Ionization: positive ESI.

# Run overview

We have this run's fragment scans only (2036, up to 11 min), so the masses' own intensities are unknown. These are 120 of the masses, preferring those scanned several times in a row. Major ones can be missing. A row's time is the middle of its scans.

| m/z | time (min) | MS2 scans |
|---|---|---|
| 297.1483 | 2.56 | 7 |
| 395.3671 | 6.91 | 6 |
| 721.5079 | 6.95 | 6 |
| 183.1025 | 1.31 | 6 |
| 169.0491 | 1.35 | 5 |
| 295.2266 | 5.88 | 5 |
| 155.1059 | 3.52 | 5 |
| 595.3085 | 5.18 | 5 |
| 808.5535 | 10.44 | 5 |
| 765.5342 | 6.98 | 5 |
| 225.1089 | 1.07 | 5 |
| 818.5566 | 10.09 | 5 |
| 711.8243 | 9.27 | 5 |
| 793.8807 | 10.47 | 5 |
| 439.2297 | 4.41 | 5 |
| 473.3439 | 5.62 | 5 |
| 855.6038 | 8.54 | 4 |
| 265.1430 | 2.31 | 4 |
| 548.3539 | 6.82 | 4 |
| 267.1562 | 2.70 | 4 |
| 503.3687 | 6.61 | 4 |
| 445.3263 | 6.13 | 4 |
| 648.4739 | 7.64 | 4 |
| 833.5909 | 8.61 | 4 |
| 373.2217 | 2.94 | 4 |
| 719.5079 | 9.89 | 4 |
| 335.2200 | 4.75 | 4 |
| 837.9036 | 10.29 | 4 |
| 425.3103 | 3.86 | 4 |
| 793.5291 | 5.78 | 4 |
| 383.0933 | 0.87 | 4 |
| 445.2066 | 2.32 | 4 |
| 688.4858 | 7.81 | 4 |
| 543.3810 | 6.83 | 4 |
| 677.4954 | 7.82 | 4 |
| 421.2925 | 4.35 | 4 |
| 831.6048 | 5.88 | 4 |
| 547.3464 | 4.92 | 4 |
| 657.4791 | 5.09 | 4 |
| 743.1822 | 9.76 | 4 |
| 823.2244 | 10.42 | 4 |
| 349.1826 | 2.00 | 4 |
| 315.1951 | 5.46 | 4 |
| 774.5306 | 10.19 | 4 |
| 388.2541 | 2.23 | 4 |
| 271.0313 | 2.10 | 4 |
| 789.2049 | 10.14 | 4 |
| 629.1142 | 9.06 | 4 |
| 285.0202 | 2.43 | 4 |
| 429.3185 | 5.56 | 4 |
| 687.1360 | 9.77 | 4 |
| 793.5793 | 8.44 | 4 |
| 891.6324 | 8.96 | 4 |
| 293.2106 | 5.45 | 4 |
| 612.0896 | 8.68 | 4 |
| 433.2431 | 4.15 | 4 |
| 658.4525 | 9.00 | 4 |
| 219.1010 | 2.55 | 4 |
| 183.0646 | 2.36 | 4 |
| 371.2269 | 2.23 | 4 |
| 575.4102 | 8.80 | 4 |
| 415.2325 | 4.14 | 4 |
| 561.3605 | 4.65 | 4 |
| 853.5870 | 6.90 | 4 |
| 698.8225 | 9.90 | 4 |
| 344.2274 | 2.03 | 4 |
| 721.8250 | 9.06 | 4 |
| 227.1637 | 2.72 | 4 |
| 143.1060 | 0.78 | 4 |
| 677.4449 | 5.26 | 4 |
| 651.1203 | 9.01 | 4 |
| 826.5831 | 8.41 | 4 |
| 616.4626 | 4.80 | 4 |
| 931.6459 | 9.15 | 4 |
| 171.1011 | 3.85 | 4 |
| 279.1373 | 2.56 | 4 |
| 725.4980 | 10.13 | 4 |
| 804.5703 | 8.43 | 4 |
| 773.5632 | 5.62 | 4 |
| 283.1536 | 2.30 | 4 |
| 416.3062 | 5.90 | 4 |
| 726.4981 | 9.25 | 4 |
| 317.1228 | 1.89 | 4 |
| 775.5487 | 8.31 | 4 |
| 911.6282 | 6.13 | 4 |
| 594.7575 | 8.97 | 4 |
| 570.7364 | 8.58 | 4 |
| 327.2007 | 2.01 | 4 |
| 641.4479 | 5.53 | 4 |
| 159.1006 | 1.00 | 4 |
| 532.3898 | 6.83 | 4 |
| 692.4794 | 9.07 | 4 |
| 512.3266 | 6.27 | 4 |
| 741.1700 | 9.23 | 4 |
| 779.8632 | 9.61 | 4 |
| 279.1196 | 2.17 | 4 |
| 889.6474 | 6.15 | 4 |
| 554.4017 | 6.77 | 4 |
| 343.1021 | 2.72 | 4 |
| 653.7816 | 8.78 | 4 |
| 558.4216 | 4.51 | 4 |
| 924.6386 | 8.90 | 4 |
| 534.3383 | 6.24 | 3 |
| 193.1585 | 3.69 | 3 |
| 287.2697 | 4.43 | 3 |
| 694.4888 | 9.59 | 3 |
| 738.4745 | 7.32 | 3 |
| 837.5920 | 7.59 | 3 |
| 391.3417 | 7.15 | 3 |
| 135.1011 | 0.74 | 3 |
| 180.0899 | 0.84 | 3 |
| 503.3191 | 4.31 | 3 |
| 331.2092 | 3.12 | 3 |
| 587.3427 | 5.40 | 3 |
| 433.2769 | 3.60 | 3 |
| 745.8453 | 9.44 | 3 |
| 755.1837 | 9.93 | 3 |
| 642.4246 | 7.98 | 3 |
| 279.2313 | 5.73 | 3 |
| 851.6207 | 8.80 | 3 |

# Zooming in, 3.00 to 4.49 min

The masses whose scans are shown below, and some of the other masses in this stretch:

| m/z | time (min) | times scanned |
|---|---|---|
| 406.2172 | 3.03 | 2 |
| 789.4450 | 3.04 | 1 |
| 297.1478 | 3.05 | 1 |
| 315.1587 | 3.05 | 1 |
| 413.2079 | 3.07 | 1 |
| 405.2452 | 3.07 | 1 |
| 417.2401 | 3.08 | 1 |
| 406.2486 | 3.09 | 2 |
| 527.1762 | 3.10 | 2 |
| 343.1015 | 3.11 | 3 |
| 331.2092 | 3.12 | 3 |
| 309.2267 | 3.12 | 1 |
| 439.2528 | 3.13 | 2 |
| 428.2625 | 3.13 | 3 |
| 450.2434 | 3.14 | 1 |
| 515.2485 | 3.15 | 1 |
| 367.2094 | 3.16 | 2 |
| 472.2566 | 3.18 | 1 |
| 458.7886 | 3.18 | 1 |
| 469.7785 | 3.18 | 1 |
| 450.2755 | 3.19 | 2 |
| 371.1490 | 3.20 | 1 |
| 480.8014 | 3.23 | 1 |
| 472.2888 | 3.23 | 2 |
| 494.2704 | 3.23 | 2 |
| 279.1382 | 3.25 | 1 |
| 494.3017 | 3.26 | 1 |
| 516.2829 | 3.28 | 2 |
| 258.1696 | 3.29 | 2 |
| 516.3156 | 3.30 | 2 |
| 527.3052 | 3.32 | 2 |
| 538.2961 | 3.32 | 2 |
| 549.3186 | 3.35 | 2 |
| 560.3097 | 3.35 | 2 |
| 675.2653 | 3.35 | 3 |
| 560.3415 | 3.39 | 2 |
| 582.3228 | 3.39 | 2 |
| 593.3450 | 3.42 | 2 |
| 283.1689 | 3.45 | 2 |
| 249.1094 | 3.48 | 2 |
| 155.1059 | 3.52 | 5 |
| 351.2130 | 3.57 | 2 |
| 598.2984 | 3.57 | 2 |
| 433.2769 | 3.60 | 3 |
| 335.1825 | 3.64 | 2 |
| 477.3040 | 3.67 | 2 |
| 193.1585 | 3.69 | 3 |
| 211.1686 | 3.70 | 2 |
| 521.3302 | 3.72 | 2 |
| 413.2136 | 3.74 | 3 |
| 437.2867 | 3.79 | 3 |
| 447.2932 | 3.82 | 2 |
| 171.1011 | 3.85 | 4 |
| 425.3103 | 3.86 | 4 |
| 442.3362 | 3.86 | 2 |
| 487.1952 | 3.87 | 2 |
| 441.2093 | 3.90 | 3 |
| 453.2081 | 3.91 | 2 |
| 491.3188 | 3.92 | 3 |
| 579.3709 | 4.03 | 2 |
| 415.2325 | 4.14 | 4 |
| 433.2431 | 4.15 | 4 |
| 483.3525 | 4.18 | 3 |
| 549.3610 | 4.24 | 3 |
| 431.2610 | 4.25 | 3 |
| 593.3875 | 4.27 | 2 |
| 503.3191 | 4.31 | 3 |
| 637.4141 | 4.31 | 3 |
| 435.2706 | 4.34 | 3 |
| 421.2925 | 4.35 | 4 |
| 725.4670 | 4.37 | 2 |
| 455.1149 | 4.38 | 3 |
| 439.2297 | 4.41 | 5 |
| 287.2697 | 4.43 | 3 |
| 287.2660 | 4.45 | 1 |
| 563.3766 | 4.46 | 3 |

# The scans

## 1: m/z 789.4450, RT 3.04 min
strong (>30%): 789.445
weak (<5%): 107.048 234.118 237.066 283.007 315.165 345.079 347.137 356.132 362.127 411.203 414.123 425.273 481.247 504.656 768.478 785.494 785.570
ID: Best ion formula, uncertain: C34H70NaO18+. Another ion of the same compound would help confirm this.

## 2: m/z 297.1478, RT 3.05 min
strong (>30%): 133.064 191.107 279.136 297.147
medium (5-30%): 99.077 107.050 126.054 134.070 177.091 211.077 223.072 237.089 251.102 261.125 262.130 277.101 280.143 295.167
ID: Composition C19H21O3+; not identified further.

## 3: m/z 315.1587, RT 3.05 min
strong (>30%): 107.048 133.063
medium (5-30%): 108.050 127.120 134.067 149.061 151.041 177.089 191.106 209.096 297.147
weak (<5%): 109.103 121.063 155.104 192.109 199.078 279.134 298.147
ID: Composition C19H23O4+; not identified further. A better scan would help confirm this.

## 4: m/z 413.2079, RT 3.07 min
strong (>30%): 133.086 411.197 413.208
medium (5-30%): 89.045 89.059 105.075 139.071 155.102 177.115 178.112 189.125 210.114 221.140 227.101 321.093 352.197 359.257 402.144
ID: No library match. Formula: undetermined. By mass alone: 133.086 C6H13O3+, 89.059 C4H9O2+.

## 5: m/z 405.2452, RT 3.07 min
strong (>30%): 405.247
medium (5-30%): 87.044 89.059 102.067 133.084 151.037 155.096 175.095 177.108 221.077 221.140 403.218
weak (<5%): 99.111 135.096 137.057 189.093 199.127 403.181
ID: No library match. Formula: undetermined. By mass alone: 89.059 C4H9O2+, 87.044 C4H7O2+.

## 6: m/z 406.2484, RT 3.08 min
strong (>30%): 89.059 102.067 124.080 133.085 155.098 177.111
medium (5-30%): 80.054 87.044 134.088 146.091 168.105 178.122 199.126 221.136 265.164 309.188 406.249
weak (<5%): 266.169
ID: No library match. Formula: undetermined. By mass alone: 133.085 C6H13O3+, 89.059 C4H9O2+, 87.044 C4H7O2+.

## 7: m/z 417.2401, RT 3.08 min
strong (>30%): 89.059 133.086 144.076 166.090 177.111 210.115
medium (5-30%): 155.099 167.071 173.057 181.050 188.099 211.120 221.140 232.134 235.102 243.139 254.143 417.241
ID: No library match. Formula: undetermined. By mass alone: 144.076 C5H10N3O2+, 133.086 C6H13O3+, 89.059 C4H9O2+.

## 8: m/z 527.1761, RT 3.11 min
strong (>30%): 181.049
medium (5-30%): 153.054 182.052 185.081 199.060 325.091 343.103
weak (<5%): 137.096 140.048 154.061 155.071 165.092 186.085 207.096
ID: Composition C24H31O13+; not identified further. A better scan would help confirm this.
Possible structures for C24H30O13 [M+H]+ (probability): COc1cc(C(=O)OCC2OC(Oc3cc(OC)c(OC)c(OC)c3)C(O)C(O)C2O)cc(OC)c1O 0.17 | not listed 0.83
Peaks: 153.054 = C8H9O3+ | 181.049 = C9H9O4+ | 185.081 = C9H13O4+ | 325.091 = C15H17O8+

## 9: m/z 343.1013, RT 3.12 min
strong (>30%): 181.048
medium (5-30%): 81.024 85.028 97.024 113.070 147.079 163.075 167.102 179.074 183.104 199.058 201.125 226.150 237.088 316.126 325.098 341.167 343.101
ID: Composition C15H19O9+; not identified further. A better scan would help confirm this.
Peaks: 85.028 = C4H5O2+ | 147.079 = C10H11O+ (C5H8O8 lost) | 163.075 = C10H11O2+ (C5H8O7 lost) | 181.048 = C9H9O4+ (C6H10O5 lost) | 343.101 = precursor

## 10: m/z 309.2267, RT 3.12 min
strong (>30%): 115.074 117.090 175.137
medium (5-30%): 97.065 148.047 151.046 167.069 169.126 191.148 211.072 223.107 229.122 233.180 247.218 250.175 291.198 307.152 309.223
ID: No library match. Formula: undetermined. By mass alone: 117.090 C6H13O2+, 97.065 C6H9O+.

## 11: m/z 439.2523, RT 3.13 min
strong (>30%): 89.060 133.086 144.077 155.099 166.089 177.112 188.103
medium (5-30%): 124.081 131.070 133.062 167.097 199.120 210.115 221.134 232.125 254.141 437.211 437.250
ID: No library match. Formula: undetermined. By mass alone: 133.086 C6H13O3+, 131.070 C6H11O3+, 89.060 C4H9O2+.

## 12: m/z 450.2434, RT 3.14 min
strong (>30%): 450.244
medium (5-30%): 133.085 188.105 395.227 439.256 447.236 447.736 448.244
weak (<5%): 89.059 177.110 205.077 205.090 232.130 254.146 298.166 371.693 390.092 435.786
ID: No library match. Formula: undetermined. By mass alone: 133.085 C6H13O3+, 89.059 C4H9O2+.

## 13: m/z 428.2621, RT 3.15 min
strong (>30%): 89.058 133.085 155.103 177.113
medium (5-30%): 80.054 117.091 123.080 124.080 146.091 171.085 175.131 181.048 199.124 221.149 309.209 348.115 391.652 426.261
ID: Best ion formula, uncertain: C22H38NO7+. A better scan would help confirm this.
Peaks: 89.058 = C4H9O2+ | 117.091 = C6H13O2+ | 123.080 = C8H11O+ | 133.085 = C6H13O3+ | 175.131 = C9H19O3+ | 181.048 = C9H9O4+

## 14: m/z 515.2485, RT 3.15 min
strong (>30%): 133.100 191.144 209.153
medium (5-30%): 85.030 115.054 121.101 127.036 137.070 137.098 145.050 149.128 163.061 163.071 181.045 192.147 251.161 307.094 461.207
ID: Composition C25H39O11+; not identified further. A better scan would help confirm this.

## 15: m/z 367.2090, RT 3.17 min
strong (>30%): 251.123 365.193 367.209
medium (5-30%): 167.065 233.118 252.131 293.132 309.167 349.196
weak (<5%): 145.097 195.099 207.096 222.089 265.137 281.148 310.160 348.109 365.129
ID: Best ion formula, uncertain: C18H32NaO6+.

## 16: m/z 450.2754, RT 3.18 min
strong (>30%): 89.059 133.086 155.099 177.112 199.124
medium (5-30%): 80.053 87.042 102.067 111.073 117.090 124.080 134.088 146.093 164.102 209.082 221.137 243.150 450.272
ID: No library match. Formula: undetermined. By mass alone: 133.086 C6H13O3+, 89.059 C4H9O2+.

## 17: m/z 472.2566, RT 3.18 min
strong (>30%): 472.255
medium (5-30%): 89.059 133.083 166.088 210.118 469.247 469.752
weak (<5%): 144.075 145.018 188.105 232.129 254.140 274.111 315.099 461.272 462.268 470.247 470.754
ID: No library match. Formula: undetermined. By mass alone: 144.075 C5H10N3O2+, 89.059 C4H9O2+.

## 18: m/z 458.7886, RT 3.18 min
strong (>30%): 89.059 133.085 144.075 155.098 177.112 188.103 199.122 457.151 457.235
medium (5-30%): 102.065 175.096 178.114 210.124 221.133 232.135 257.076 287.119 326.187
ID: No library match. Formula: undetermined. By mass alone: 144.075 C5H10N3O2+, 133.085 C6H13O3+, 102.065 C3H8N3O+, 89.059 C4H9O2+.

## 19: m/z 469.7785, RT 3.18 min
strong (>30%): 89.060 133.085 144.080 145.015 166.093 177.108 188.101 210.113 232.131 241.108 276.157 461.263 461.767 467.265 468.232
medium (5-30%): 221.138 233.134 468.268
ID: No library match. Formula: undetermined. By mass alone: 144.080 C10H10N+, 133.085 C6H13O3+.

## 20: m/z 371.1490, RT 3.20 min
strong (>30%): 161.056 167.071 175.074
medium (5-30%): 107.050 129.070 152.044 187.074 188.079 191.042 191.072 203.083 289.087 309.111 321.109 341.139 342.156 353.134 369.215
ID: Best ion formula, uncertain: C21H23O6+. A better scan would help confirm this.

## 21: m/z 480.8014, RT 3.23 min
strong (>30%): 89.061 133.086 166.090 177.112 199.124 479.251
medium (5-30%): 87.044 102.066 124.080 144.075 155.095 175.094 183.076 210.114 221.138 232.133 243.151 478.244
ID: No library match. Formula: undetermined. By mass alone: 133.086 C6H13O3+, 87.044 C4H7O2+.

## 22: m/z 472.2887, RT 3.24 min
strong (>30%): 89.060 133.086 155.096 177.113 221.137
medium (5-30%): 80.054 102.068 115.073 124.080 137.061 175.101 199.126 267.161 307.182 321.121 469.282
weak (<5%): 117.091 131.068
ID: Best ion formula, uncertain: C24H42NO8+. A better scan would help confirm this.
Peaks: 89.060 = C4H9O2+ | 117.091 = C6H13O2+ | 133.086 = C6H13O3+ | 177.113 = C11H15NO+• | 221.137 = C10H21O5+

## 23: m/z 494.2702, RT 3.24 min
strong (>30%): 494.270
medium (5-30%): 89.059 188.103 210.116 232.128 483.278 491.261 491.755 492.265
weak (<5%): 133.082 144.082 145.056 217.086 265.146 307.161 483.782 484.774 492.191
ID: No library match. Formula: undetermined. By mass alone: 89.059 C4H9O2+.

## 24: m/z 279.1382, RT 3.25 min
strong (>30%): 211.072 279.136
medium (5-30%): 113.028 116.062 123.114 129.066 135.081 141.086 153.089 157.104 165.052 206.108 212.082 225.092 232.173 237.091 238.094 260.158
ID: Composition C19H19O2+; not identified further. A better scan would help confirm this.

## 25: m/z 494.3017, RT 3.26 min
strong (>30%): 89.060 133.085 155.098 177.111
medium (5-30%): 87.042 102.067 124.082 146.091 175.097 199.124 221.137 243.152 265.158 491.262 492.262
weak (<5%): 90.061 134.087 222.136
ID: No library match. Formula: undetermined. By mass alone: 133.085 C6H13O3+, 89.060 C4H9O2+.

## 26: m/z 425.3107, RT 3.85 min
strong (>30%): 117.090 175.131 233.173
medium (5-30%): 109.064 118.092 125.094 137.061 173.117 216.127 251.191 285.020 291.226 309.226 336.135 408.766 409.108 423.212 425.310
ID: [M+H]+ of C21H44O8, probably PPG (7), CC(O)COC(C)COC(C)COC(C)COC(C)COC(C)COC(C)CO.
Possible structures for C21H44O8 [M+H]+ (probability): PPG (7), CC(O)COC(C)COC(C)COC(C)COC(C)COC(C)COC(C)CO 0.83 | not listed 0.17
Peaks: 109.064 = C7H9O+ | 117.090 = C6H13O2+ | 125.094 = C8H13O+ | 173.117 = C9H17O3+ | 175.131 = C9H19O3+ | 233.173 = C12H25O4+ (C9H20O4 lost) | 309.226 = C15H33O6+ (C6H12O2 lost) | 425.310 = precursor

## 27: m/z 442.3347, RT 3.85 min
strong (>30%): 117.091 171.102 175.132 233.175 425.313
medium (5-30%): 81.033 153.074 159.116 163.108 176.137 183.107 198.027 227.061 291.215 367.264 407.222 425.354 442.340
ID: Elutes with scan 26, and the two masses fit one molecule, C21H44O8, as [M+H]+ there and [M+NH4]+ here. Without that clue: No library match. Formula: undetermined. By mass alone: 159.116 C12H15+, 117.091 C6H13O2+, 81.033 C5H5O+.

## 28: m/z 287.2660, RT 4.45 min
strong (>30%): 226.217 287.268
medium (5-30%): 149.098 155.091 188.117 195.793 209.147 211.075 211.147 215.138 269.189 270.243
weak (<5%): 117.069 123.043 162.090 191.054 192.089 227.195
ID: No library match. Formula: undetermined.

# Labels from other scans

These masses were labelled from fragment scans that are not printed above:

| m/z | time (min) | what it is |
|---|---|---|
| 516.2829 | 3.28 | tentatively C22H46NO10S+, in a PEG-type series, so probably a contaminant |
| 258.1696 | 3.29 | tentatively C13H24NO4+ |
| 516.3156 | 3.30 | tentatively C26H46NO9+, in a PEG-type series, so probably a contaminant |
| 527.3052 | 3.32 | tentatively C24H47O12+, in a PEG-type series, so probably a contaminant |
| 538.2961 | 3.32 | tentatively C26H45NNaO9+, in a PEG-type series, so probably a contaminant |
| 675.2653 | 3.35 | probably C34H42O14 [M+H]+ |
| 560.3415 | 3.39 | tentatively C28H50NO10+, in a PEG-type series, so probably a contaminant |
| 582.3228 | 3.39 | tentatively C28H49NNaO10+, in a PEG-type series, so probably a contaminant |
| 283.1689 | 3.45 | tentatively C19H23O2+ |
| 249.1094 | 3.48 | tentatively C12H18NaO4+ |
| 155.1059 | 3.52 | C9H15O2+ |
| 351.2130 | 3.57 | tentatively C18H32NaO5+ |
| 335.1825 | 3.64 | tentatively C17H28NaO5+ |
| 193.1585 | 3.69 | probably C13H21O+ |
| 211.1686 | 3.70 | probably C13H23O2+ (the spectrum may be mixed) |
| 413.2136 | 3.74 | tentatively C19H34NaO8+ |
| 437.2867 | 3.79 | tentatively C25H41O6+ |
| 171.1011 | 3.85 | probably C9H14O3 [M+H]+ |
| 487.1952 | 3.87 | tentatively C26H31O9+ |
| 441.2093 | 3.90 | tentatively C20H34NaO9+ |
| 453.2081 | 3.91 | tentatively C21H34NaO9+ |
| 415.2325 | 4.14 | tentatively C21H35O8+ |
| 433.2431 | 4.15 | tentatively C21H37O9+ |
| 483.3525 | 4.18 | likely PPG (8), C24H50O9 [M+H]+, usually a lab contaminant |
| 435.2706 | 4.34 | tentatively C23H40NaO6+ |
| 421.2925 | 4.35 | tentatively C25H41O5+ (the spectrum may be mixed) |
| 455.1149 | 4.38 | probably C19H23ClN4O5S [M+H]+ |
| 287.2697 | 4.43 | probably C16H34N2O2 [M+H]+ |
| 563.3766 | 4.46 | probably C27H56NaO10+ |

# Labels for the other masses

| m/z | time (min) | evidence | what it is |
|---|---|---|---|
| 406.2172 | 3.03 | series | likely an ethoxylated polymer, in a series 44.026 Da apart in neutral mass |
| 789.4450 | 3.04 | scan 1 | tentatively C34H70NaO18+ |
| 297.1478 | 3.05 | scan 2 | probably C19H21O3+ |
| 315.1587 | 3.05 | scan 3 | probably C19H23O4+ |
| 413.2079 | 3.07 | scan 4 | unknown |
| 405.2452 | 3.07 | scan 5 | unknown |
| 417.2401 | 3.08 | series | likely an ethoxylated polymer, in a series 44.026 Da apart in neutral mass |
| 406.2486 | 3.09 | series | likely an ethoxylated polymer, in a series 44.026 Da apart in neutral mass |
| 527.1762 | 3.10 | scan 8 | probably C24H31O13+ |
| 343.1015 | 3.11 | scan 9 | probably C15H19O9+ |
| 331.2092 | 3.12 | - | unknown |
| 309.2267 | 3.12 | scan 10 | unknown |
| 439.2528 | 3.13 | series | likely an ethoxylated polymer, in a series 44.026 Da apart in neutral mass |
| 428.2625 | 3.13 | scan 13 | tentatively C22H38NO7+, in a PEG-type series, so probably a contaminant |
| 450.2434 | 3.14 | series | likely an ethoxylated polymer, in a series 44.026 Da apart in neutral mass |
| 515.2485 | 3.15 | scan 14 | probably C25H39O11+ |
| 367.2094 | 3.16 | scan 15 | tentatively C18H32NaO6+ |
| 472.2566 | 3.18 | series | likely an ethoxylated polymer, in a series 44.026 Da apart in neutral mass |
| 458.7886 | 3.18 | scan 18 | unknown |
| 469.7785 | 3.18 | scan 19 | unknown |
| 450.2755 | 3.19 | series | likely an ethoxylated polymer, in a series 44.026 Da apart in neutral mass |
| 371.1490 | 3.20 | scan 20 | tentatively C21H23O6+ |
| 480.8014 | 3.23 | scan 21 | unknown |
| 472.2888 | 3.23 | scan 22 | tentatively C24H42NO8+, in a PEG-type series, so probably a contaminant |
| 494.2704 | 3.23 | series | likely an ethoxylated polymer, in a series 44.026 Da apart in neutral mass |
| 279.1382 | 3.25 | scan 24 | probably C19H19O2+ |
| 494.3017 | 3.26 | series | likely an ethoxylated polymer, in a series 44.026 Da apart in neutral mass |
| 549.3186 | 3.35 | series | likely an ethoxylated polymer, in a series 44.026 Da apart in neutral mass |
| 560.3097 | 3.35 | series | likely an ethoxylated polymer, in a series 44.026 Da apart in neutral mass |
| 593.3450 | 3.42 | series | likely an ethoxylated polymer, in a series 44.026 Da apart in neutral mass |
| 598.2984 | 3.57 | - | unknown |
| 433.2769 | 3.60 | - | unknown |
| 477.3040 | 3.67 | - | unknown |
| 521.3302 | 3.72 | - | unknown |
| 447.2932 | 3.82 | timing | probably [M+Na]+ of the molecule that gives 425.3103 (likely PPG (7)), usually a lab contaminant |
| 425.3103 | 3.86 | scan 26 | likely PPG (7), C21H44O8 [M+H]+, usually a lab contaminant |
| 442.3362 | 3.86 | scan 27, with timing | probably [M+NH4]+ of the molecule that gives 425.3103 (likely PPG (7)), usually a lab contaminant |
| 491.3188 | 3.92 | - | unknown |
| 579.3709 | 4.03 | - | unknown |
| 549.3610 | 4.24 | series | likely an ethoxylated polymer, in a series 44.026 Da apart in neutral mass |
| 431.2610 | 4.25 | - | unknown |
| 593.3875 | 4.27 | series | likely an ethoxylated polymer, in a series 44.026 Da apart in neutral mass |
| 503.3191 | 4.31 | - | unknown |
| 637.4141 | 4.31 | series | likely an ethoxylated polymer, in a series 44.026 Da apart in neutral mass |
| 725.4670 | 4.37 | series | likely an ethoxylated polymer, in a series 44.026 Da apart in neutral mass |
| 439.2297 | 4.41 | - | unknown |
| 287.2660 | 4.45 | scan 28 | unknown |

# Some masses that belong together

- At 3.86 min, 3 masses probably come from one molecule, likely PPG (7) (C21H44O8), usually a lab contaminant: 425.3103 [M+H]+, 447.2932 [M+Na]+ and 442.3362 [M+NH4]+.